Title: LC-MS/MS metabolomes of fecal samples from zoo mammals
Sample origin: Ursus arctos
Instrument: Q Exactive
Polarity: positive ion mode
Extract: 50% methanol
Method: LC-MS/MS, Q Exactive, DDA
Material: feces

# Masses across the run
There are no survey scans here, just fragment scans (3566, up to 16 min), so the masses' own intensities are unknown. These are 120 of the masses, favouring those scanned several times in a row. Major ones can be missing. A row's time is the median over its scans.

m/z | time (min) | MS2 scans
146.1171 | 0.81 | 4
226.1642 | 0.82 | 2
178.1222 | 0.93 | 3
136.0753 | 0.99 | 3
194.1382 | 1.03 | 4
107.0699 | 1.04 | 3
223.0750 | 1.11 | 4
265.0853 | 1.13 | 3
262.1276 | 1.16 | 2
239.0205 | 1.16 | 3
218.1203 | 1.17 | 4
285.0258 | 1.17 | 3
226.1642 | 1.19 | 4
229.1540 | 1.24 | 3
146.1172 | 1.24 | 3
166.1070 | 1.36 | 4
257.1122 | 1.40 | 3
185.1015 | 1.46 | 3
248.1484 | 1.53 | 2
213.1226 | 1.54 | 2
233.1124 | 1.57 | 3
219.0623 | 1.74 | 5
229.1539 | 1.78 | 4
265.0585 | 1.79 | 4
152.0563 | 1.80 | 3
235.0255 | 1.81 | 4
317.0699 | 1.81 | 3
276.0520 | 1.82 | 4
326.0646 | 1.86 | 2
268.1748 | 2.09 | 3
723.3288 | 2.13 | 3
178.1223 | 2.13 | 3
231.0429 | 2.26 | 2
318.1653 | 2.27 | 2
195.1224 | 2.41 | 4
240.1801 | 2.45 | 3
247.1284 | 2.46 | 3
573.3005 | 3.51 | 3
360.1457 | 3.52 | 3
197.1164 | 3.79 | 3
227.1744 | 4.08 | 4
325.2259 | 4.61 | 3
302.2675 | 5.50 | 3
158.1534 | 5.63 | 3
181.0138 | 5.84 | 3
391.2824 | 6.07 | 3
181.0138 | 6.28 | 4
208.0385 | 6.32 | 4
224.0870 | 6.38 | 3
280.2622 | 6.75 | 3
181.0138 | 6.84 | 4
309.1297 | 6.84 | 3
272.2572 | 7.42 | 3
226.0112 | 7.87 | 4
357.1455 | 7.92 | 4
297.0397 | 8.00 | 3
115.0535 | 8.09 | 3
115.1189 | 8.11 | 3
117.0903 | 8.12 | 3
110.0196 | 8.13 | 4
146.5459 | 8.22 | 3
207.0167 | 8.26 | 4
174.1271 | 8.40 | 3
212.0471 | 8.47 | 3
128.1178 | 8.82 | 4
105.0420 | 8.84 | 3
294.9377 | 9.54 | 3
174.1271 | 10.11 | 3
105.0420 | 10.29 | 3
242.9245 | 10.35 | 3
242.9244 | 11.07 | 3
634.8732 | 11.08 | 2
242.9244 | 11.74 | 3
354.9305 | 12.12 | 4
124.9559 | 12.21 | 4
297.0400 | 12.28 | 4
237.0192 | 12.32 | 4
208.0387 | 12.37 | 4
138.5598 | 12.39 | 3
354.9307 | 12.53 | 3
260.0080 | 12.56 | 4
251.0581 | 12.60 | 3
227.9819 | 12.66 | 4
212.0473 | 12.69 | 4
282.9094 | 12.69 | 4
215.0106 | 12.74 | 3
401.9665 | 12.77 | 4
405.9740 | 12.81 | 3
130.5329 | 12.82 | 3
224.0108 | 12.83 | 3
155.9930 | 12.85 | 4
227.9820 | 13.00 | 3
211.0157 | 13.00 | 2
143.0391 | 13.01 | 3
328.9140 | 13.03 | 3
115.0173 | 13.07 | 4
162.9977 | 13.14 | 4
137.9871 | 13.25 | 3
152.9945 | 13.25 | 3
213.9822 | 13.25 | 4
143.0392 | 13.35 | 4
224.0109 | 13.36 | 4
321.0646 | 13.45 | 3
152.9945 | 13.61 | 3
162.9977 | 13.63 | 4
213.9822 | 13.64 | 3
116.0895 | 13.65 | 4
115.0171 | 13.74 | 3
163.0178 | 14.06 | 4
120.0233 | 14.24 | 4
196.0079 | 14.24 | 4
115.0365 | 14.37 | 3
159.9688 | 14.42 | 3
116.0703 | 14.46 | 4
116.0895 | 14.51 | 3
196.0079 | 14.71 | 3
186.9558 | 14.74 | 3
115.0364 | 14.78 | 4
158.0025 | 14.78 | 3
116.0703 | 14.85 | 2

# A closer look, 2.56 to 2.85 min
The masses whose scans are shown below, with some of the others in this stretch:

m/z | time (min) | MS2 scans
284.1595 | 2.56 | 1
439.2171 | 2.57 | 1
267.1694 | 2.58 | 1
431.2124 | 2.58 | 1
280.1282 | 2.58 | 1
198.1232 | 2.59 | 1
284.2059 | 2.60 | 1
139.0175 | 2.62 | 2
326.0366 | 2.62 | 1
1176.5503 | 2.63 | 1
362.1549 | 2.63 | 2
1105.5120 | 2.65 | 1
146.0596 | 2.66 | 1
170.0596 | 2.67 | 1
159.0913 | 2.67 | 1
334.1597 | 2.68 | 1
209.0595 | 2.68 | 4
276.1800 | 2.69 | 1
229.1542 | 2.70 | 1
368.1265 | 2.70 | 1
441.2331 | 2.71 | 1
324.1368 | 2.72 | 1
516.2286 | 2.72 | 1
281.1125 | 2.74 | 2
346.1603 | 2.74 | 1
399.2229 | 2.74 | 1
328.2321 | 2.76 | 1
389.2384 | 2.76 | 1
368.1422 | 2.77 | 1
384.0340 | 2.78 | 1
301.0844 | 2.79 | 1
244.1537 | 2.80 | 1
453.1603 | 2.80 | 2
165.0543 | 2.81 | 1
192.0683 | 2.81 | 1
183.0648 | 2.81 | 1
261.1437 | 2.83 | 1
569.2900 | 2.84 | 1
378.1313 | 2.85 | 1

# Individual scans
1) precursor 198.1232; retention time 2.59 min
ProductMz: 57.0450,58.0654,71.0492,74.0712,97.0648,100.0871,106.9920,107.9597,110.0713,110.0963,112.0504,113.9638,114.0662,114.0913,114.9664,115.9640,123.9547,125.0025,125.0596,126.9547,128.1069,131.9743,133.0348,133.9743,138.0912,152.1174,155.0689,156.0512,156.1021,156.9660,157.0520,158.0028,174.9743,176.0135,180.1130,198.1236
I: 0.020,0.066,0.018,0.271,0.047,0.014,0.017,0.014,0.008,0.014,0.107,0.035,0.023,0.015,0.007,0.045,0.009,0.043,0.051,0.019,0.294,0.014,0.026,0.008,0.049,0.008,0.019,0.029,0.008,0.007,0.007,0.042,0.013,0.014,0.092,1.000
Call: Ion formula probably C9H16N3O2+. (p = 0.69).
Annotated peaks: 57.0450 = C2H5N2+ loss of C7H11NO2; 58.0654 = C3H8N+ loss of C6H8N2O2; 71.0492 = C4H7O+ loss of C5H9N3O; 97.0648 = C6H9O+ loss of C3H7N3O; 100.0871 = C4H10N3+ loss of C5H6O2; 110.0963 = C7H12N+ loss of C2H4N2O2; 112.0504 = C4H6N3O+ loss of C5H10O; 114.0662 = C4H8N3O+ loss of C5H8O; 114.0913 = C6H12NO+ loss of C3H4N2O; 125.0596 = C7H9O2+ loss of C2H7N3; 128.1069 = C7H14NO+ loss of C2H2N2O; 138.0912 = C8H12NO+ loss of CH4N2O; 180.1130 = C9H14N3O+ loss of H2O; 198.1236 = precursor

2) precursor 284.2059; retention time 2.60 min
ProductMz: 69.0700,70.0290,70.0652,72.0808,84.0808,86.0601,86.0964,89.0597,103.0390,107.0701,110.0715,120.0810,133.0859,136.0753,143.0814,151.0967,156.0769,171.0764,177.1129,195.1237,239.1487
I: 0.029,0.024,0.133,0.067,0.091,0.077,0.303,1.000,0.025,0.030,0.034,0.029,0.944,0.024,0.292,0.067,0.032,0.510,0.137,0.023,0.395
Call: The ion is C12H30NO6+. (p = 0.94).
Annotated peaks: 89.0597 = C4H9O2+; 133.0859 = C6H13O3+; 151.0967 = C6H15O4+ loss of C6H15NO2; 239.1487 = C10H23O6+ loss of C2H7N

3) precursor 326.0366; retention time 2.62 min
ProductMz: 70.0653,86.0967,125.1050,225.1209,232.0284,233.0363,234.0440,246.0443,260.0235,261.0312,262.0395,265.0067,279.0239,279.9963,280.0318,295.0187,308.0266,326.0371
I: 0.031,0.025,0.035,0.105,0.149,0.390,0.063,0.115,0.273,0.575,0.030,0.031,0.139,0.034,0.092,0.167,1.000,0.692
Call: Likely Urothion, CSc1c(C(O)CO)sc2nc3nc(N)[nH]c(=O)c3nc12 (C11H11N5O3S2, [M+H]+). (p = 0.77). Class: Pteridines and derivatives.
Annotated peaks: 232.0284 = C9H6N5OS+ loss of C2H6O2S; 233.0363 = C9H7N5OS+•; 234.0440 = C9H8N5OS+ loss of C2H4O2S; 246.0443 = C10H8N5OS+ loss of CH4O2S; 260.0235 = C10H6N5O2S+; 261.0312 = C10H7N5O2S+•; 279.0239 = C10H9N5OS2+•; 280.0318 = C10H10N5OS2+ loss of CH2O2; 295.0187 = C10H9N5O2S2+•; 308.0266 = C11H10N5O2S2+ loss of H2O; 326.0371 = precursor
Possible structures for C11H11N5O3S2 [M+H]+ (probability): 0.77 Urothion, CSc1c(C(O)CO)sc2nc3nc(N)[nH]c(=O)c3nc12; 0.23 something else

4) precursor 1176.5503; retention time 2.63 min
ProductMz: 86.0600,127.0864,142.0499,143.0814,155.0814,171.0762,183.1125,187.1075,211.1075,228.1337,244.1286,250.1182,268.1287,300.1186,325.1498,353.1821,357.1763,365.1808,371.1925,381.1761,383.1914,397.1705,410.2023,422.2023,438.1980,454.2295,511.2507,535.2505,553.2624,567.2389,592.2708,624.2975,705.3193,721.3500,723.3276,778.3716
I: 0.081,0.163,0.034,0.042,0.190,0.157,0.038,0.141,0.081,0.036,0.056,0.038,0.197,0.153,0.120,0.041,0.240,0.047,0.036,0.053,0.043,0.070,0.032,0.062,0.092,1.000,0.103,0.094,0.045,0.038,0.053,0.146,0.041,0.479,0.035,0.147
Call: Fragments with one fitting formula: 171.0762 C7H11N2O3+, 155.0814 C7H11N2O2+, 127.0864 C6H11N2O+, 86.0600 C4H8NO+.

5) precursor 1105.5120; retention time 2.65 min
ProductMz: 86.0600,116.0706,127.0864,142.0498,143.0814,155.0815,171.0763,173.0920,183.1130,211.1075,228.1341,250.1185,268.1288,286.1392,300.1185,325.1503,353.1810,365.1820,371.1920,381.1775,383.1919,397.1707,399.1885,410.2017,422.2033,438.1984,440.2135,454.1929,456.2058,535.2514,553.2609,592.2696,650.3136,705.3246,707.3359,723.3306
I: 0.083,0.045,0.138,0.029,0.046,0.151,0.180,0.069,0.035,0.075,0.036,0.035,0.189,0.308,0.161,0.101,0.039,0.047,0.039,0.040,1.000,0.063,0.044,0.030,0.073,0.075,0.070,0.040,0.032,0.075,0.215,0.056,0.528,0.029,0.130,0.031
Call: Ion formula probably C48H73N12O18+. This ion alone may not settle the call. (p = 0.60).
Annotated peaks: 86.0600 = C4H8NO+; 116.0706 = C5H10NO2+; 127.0864 = C6H11N2O+; 143.0814 = C6H11N2O2+; 155.0815 = C7H11N2O2+; 171.0763 = C7H11N2O3+; 173.0920 = C7H13N2O3+; 211.1075 = C10H15N2O3+; 268.1288 = C12H18N3O4+; 286.1392 = C12H20N3O5+; 300.1185 = C12H18N3O6+

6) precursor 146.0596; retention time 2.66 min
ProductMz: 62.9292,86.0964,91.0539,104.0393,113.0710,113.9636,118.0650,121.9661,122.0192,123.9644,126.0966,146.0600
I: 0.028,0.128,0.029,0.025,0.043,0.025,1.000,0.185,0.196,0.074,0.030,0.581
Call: The ion is C9H8NO+. This scan alone may not settle the call. (p = 0.97).
Annotated peaks: 118.0650 = C8H8N+ loss of CO; 146.0600 = precursor

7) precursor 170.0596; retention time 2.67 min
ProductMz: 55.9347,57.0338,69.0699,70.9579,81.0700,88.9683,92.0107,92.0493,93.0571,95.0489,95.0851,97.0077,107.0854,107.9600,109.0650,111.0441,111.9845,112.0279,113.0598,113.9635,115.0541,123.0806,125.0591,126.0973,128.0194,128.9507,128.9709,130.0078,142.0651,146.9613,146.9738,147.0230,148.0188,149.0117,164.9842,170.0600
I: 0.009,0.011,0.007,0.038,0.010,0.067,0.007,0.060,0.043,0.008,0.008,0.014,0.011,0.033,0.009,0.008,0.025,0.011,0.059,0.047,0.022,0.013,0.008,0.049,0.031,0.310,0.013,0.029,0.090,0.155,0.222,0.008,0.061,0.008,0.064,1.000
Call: The ion is C11H8NO+. This scan alone may not settle the call.

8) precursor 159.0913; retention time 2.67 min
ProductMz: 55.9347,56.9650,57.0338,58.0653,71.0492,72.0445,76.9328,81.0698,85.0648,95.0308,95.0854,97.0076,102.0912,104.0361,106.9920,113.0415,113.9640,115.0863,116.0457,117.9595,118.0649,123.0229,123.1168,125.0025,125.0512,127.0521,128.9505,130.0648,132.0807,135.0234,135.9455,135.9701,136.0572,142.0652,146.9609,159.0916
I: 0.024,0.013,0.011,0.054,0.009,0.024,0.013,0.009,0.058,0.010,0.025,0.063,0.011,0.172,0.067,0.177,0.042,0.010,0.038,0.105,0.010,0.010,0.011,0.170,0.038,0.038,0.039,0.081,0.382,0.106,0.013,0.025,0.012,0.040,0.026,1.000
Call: Ion formula probably C10H11N2+.

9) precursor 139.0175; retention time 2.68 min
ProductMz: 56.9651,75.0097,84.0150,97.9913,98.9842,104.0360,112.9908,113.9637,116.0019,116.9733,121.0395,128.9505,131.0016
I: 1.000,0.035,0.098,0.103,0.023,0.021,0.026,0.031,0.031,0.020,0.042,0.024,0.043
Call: Reads as calcium adduct ion (CaC4H7N2O+). (p = 0.92)

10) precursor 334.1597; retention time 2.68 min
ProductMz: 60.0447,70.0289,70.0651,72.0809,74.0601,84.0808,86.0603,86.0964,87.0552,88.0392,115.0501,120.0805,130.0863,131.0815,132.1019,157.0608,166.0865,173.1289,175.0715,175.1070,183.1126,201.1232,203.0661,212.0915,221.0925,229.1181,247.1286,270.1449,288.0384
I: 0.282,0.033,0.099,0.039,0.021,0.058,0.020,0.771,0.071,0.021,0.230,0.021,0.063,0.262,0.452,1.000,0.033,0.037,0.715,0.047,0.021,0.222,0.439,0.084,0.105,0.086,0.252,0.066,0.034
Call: Tentatively Ser-Asp-Leu, CC(C)CC(NC(=O)C(CC(=O)O)NC(=O)C(N)CO)C(=O)O or a related isomer (C13H23N3O7, [M+H]+). (p = 0.51). Class: Polypeptides.
Annotated peaks: 60.0447 = C2H6NO+; 70.0651 = C4H8N+; 84.0808 = C5H10N+; 86.0964 = C5H12N+; 87.0552 = C3H7N2O+; 115.0501 = C4H7N2O2+; 130.0863 = C6H12NO2+; 131.0815 = C5H11N2O2+; 132.1019 = C6H14NO2+; 157.0608 = C6H9N2O3+ loss of C7H15NO4; 175.0715 = C6H11N2O4+ loss of C7H13NO3; 175.1070 = C7H15N2O3+ loss of C6H9NO4; 201.1232 = C9H17N2O3+ loss of C4H7NO4; 203.0661 = C7H11N2O5+ loss of C6H13NO2; 212.0915 = C10H14NO4+ loss of C3H10N2O3; 221.0925 = C11H13N2O3+; 229.1181 = C10H17N2O4+ loss of C3H7NO3; 247.1286 = C10H19N2O5+ loss of C3H5NO2; 270.1449 = C12H20N3O4+ loss of CH2O2 + H2O
Possible structures for C13H23N3O7 [M+H]+ (probability): 0.23 Ser-Asp-Leu, CC(C)CC(NC(=O)C(CC(=O)O)NC(=O)C(N)CO)C(=O)O; 0.08 Ser-Asp-Ile, CCC(C)C(NC(=O)C(CC(=O)O)NC(=O)C(N)CO)C(=O)O; 0.69 something else

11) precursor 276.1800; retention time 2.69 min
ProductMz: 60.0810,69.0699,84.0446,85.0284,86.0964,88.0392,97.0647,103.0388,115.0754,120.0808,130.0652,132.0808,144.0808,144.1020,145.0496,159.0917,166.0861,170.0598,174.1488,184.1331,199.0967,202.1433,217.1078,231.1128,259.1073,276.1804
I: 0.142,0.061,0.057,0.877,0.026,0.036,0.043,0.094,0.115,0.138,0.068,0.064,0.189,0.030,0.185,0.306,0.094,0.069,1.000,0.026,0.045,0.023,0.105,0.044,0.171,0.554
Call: [M+H]+ of CAR 6:0;O, C13H25NO5 (rule-based lipid annotation). The places of the oxygens and of any double bond are not determined.
Annotated peaks: 60.0810 = C3H10N+; 69.0699 = C5H9+; 84.0446 = C4H6NO+ loss of C9H20O4; 85.0284 = C4H5O2+ loss of C9H21NO3; 97.0647 = C6H9O+ loss of C7H17NO4; 103.0388 = C4H7O3+ loss of C9H19NO2; 115.0754 = C6H11O2+ loss of C7H15NO3; 120.0808 = C8H10N+; 130.0652 = C9H8N+; 132.0808 = C9H10N+; 144.0808 = C10H10N+; 145.0496 = C6H9O4+ loss of C7H17NO; 174.1488 = C9H20NO2+ loss of C4H6O3; 199.0967 = C10H15O4+; 217.1078 = C10H17O5+ loss of C3H9N; 276.1804 = precursor

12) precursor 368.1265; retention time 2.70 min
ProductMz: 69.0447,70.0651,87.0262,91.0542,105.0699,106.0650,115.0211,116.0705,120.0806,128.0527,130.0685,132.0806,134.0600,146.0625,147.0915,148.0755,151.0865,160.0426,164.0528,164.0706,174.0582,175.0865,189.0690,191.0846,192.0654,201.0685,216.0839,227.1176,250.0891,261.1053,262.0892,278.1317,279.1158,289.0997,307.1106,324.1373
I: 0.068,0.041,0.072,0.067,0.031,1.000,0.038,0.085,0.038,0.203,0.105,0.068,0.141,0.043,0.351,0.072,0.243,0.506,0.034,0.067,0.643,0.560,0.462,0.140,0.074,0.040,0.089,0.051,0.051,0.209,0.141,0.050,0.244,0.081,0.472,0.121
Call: Tentatively CC1(C)SC(C(NC(=O)C(N)c2ccccc2)C(=O)O)NC1C(=O)O or a related isomer (C16H21N3O5S, [M+H]+). (p = 0.60). Class: Carboxylic acids and derivatives.
Annotated peaks: 69.0447 = C3H5N2+; 70.0651 = C4H8N+; 87.0262 = C4H7S+; 91.0542 = C7H7+; 106.0650 = C7H8N+; 116.0705 = C5H10NO2+; 128.0527 = C6H10NS+; 130.0685 = C6H12NS+; 132.0806 = C9H10N+; 134.0600 = C8H8NO+; 146.0625 = C6H12NOS+; 147.0915 = C9H11N2+; 148.0755 = C9H10NO+; 151.0865 = C8H11N2O+; 160.0426 = C6H10NO2S+; 164.0706 = C9H10NO2+; 174.0582 = C7H12NO2S+ loss of C9H10N2O3; 175.0865 = C10H11N2O+ loss of C6H11NO4S; 192.0654 = C10H10NO3+ loss of C6H12N2O2S; 201.0685 = C8H13N2O2S+ loss of C8H9NO3; 216.0839 = C13H14NS+ loss of C3H8N2O5; 227.1176 = C14H15N2O+ loss of C2H7NO4S; 250.0891 = C13H16NO2S+ loss of C3H6N2O3; 261.1053 = C14H17N2OS+ loss of C2H5NO4; 262.0892 = C14H16NO2S+ loss of C2H6N2O3; 278.1317 = C14H20N3OS+ loss of C2H2O4; 279.1158 = C14H19N2O2S+ loss of C2H3NO3; 289.0997 = C15H17N2O2S+ loss of CH5NO3; 307.1106 = C15H19N2O3S+ loss of CH3NO2; 324.1373 = C15H22N3O3S+ loss of CO2

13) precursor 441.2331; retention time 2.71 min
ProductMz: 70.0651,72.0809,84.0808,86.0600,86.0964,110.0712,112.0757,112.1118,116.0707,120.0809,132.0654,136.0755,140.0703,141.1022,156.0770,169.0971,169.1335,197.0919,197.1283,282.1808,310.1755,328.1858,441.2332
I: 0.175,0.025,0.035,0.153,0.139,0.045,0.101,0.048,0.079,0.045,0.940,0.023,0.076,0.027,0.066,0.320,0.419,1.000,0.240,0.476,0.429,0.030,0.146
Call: Ion formula probably C20H33N4O7+. This ion alone may not settle the call. (p = 0.66).
Annotated peaks: 70.0651 = C4H8N+; 86.0600 = C4H8NO+; 86.0964 = C5H12N+; 110.0712 = C5H8N3+; 112.0757 = C6H10NO+; 112.1118 = C7H14N+; 116.0707 = C5H10NO2+; 120.0809 = C8H10N+; 132.0654 = C5H10NO3+; 140.0703 = C7H10NO2+; 156.0770 = C6H10N3O2+; 169.0971 = C8H13N2O2+; 169.1335 = C9H17N2O+; 197.0919 = C9H13N2O3+; 197.1283 = C10H17N2O2+; 282.1808 = C14H24N3O3+ loss of C6H9NO4; 310.1755 = C15H24N3O4+ loss of C5H9NO3; 441.2332 = precursor

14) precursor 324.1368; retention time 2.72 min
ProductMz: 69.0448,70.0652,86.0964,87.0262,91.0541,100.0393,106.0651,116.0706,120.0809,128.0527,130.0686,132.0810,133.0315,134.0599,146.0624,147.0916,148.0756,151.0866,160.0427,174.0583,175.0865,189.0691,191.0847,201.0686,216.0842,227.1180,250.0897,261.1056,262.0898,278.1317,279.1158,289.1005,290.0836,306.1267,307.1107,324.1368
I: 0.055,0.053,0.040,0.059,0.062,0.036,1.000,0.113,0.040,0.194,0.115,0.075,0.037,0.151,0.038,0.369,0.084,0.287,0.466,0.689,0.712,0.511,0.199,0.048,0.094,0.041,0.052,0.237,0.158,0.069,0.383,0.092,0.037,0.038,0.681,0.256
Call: Likely CC1(C)SC(CNC(=O)C(N)c2ccccc2)NC1C(=O)O (C15H21N3O3S, [M+H]+). (p = 0.71). Class: Carboxylic acids and derivatives.
Annotated peaks: 69.0448 = C3H5N2+; 70.0652 = C4H8N+; 87.0262 = C4H7S+; 91.0541 = C7H7+ benzyl/tropylium; 106.0651 = C7H8N+; 116.0706 = C5H10NO2+; 128.0527 = C6H10NS+ loss of C9H12N2O3; 130.0686 = C6H12NS+ loss of C9H10N2O3; 132.0810 = C9H10N+ loss of C6H12N2O3S; 134.0599 = C8H8NO+ loss of C7H14N2O2S; 147.0916 = C9H11N2+ loss of C6H11NO3S; 148.0756 = C9H10NO+ loss of C6H12N2O2S; 151.0866 = C8H11N2O+ loss of C7H11NO2S; 160.0427 = C6H10NO2S+ loss of C9H12N2O; 174.0583 = C7H12NO2S+ loss of C8H10N2O; 175.0865 = C10H11N2O+ loss of C5H11NO2S; 189.0691 = C7H13N2O2S+ loss of C8H9NO; 191.0847 = C7H15N2O2S+ loss of C8H7NO; 201.0686 = C8H13N2O2S+ loss of C7H9NO; 216.0842 = C13H14NS+ loss of C2H8N2O3; 227.1180 = C14H15N2O+; 250.0897 = C13H16NO2S+ loss of C2H6N2O; 261.1056 = C14H17N2OS+ loss of CH5NO2; 262.0898 = C14H16NO2S+ loss of CH6N2O; 278.1317 = C14H20N3OS+ loss of CH2O2; 279.1158 = C14H19N2O2S+ loss of CH3NO; 289.1005 = C15H17N2O2S+ loss of H2O + NH3; 307.1107 = C15H19N2O3S+ loss of NH3; 324.1368 = precursor
Possible structures for C15H21N3O3S [M+H]+ (probability): 0.71 CC1(C)SC(CNC(=O)C(N)c2ccccc2)NC1C(=O)O; 0.29 something else

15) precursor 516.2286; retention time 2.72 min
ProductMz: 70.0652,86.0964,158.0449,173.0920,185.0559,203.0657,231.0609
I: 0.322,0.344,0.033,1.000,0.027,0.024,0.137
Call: The ion is C21H34N5O10+. (p = 0.98). Class: Polypeptides.
Annotated peaks: 70.0652 = C4H8N+; 86.0964 = C5H12N+; 173.0920 = C7H13N2O3+; 231.0609 = C8H11N2O6+

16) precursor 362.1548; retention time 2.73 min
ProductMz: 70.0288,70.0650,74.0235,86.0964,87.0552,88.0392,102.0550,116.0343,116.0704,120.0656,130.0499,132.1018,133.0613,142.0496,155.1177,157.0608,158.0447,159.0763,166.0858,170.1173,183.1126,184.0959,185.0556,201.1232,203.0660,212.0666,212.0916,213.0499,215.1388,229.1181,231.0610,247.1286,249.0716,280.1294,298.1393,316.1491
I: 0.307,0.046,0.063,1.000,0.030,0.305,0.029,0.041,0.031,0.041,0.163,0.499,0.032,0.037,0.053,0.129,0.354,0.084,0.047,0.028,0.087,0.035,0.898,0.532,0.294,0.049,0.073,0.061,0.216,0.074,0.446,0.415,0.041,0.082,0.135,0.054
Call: Ion C14H24N3O8+, likely [M+H]+ of C14H23N3O8; structure open. (p = 0.98).
Annotated peaks: 70.0288 = C3H4NO+; 70.0650 = C4H8N+; 74.0235 = C2H4NO2+; 86.0964 = C5H12N+; 88.0392 = C3H6NO2+; 116.0343 = C4H6NO3+; 120.0656 = C4H10NO3+; 130.0499 = C5H8NO3+; 132.1018 = C6H14NO2+; 155.1177 = C8H15N2O+; 157.0608 = C6H9N2O3+; 158.0447 = C6H8NO4+; 159.0763 = C6H11N2O3+; 166.0858 = C9H12NO2+ loss of C5H12N2O6; 183.1126 = C9H15N2O2+ loss of C5H9NO6; 185.0556 = C7H9N2O4+ loss of C7H15NO4; 201.1232 = C9H17N2O3+ loss of C5H7NO5; 203.0660 = C7H11N2O5+ loss of C7H13NO3; 212.0666 = C8H10N3O4+ loss of C6H14O4; 212.0916 = C10H14NO4+ loss of C4H10N2O4; 213.0499 = C8H9N2O5+ loss of C6H15NO3; 215.1388 = C10H19N2O3+ loss of C4H5NO5; 229.1181 = C10H17N2O4+ loss of C4H7NO4; 231.0610 = C8H11N2O6+ loss of C6H13NO2; 247.1286 = C10H19N2O5+ loss of C4H5NO3; 249.0716 = C8H13N2O7+ loss of C6H11NO; 280.1294 = C13H18N3O4+; 298.1393 = C13H20N3O5+ loss of CH2O2 + H2O; 316.1491 = C13H22N3O6+ loss of CH2O2
Possible structures for C14H23N3O8 [M+H]+ (probability): 0.12 Asp-Asp-Ile, CCC(C)C(NC(=O)C(CC(=O)O)NC(=O)C(N)CC(=O)O)C(=O)O; 0.11 Asp-Asp-Leu, CC(C)CC(NC(=O)C(CC(=O)O)NC(=O)C(N)CC(=O)O)C(=O)O; 0.77 something else

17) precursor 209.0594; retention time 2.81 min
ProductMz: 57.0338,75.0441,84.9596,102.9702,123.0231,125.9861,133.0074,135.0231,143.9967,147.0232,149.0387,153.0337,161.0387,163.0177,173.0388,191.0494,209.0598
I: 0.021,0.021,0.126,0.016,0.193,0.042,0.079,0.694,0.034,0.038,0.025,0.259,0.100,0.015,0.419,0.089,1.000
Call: Ion formula probably C14H9O2+. This scan alone may not settle the call. (p = 0.51)

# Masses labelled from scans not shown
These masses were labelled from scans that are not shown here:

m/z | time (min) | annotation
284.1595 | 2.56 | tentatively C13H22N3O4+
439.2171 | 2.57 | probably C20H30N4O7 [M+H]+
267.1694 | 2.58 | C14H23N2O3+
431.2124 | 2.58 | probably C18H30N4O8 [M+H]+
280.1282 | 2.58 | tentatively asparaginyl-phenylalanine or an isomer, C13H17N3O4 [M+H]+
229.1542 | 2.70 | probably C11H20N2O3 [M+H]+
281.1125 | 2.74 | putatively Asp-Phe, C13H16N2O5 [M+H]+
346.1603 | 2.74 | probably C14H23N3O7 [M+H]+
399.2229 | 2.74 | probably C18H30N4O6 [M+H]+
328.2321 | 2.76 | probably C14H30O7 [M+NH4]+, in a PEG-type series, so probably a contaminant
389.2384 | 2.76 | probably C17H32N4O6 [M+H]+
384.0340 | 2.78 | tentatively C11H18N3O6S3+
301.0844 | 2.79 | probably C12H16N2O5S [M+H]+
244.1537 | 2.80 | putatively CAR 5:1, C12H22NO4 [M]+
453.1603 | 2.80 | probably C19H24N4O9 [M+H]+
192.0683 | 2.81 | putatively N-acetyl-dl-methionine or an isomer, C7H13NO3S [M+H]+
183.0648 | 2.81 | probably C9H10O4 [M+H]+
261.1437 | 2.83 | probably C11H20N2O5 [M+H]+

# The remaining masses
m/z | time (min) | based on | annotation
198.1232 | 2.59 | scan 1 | tentatively C9H16N3O2+
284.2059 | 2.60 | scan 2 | C12H30NO6+, in a PEG-type series, so probably a contaminant
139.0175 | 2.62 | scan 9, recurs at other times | probably a calcium adduct ion (perhaps background, or a peak's tail)
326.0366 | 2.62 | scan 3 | likely Urothion, C11H11N5O3S2 [M+H]+
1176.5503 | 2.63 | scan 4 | not assigned
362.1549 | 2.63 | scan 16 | probably C14H23N3O8 [M+H]+
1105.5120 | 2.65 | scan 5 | tentatively C48H73N12O18+
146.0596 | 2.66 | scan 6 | probably C9H8NO+
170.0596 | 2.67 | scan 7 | probably C11H8NO+
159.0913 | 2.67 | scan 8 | tentatively C10H11N2+
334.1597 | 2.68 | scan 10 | tentatively Ser-Asp-Leu or an isomer, C13H23N3O7 [M+H]+
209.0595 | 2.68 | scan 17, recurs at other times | tentatively C14H9O2+ (perhaps background, or a peak's tail)
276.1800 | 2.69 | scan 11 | CAR 6:0;O, C13H25NO5 [M+H]+
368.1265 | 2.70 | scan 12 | tentatively CC1(C)SC(C(NC(=O)C(N)c2ccccc2)C(=O)O)NC1C(=O)O or an isomer, C16H21N3O5S [M+H]+
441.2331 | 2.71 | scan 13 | tentatively C20H33N4O7+
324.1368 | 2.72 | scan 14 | likely CC1(C)SC(CNC(=O)C(N)c2ccccc2)NC1C(=O)O, C15H21N3O3S [M+H]+
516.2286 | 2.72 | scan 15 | C21H34N5O10+
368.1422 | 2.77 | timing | probably [M+Na]+ of the molecule that gives 346.1603 (C14H23N3O7)
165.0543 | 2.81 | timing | probably [M+H-H2O]+ of the molecule that gives 183.0648 (C9H10O4)
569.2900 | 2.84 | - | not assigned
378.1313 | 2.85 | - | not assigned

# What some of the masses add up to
- At 2.74 min, 2 masses probably come from one molecule, C14H23N3O7: 346.1603 [M+H]+ and 368.1422 [M+Na]+.
- At 2.81 min, 2 masses probably come from one molecule, C9H10O4: 183.0648 [M+H]+ and 165.0543 [M+H-H2O]+.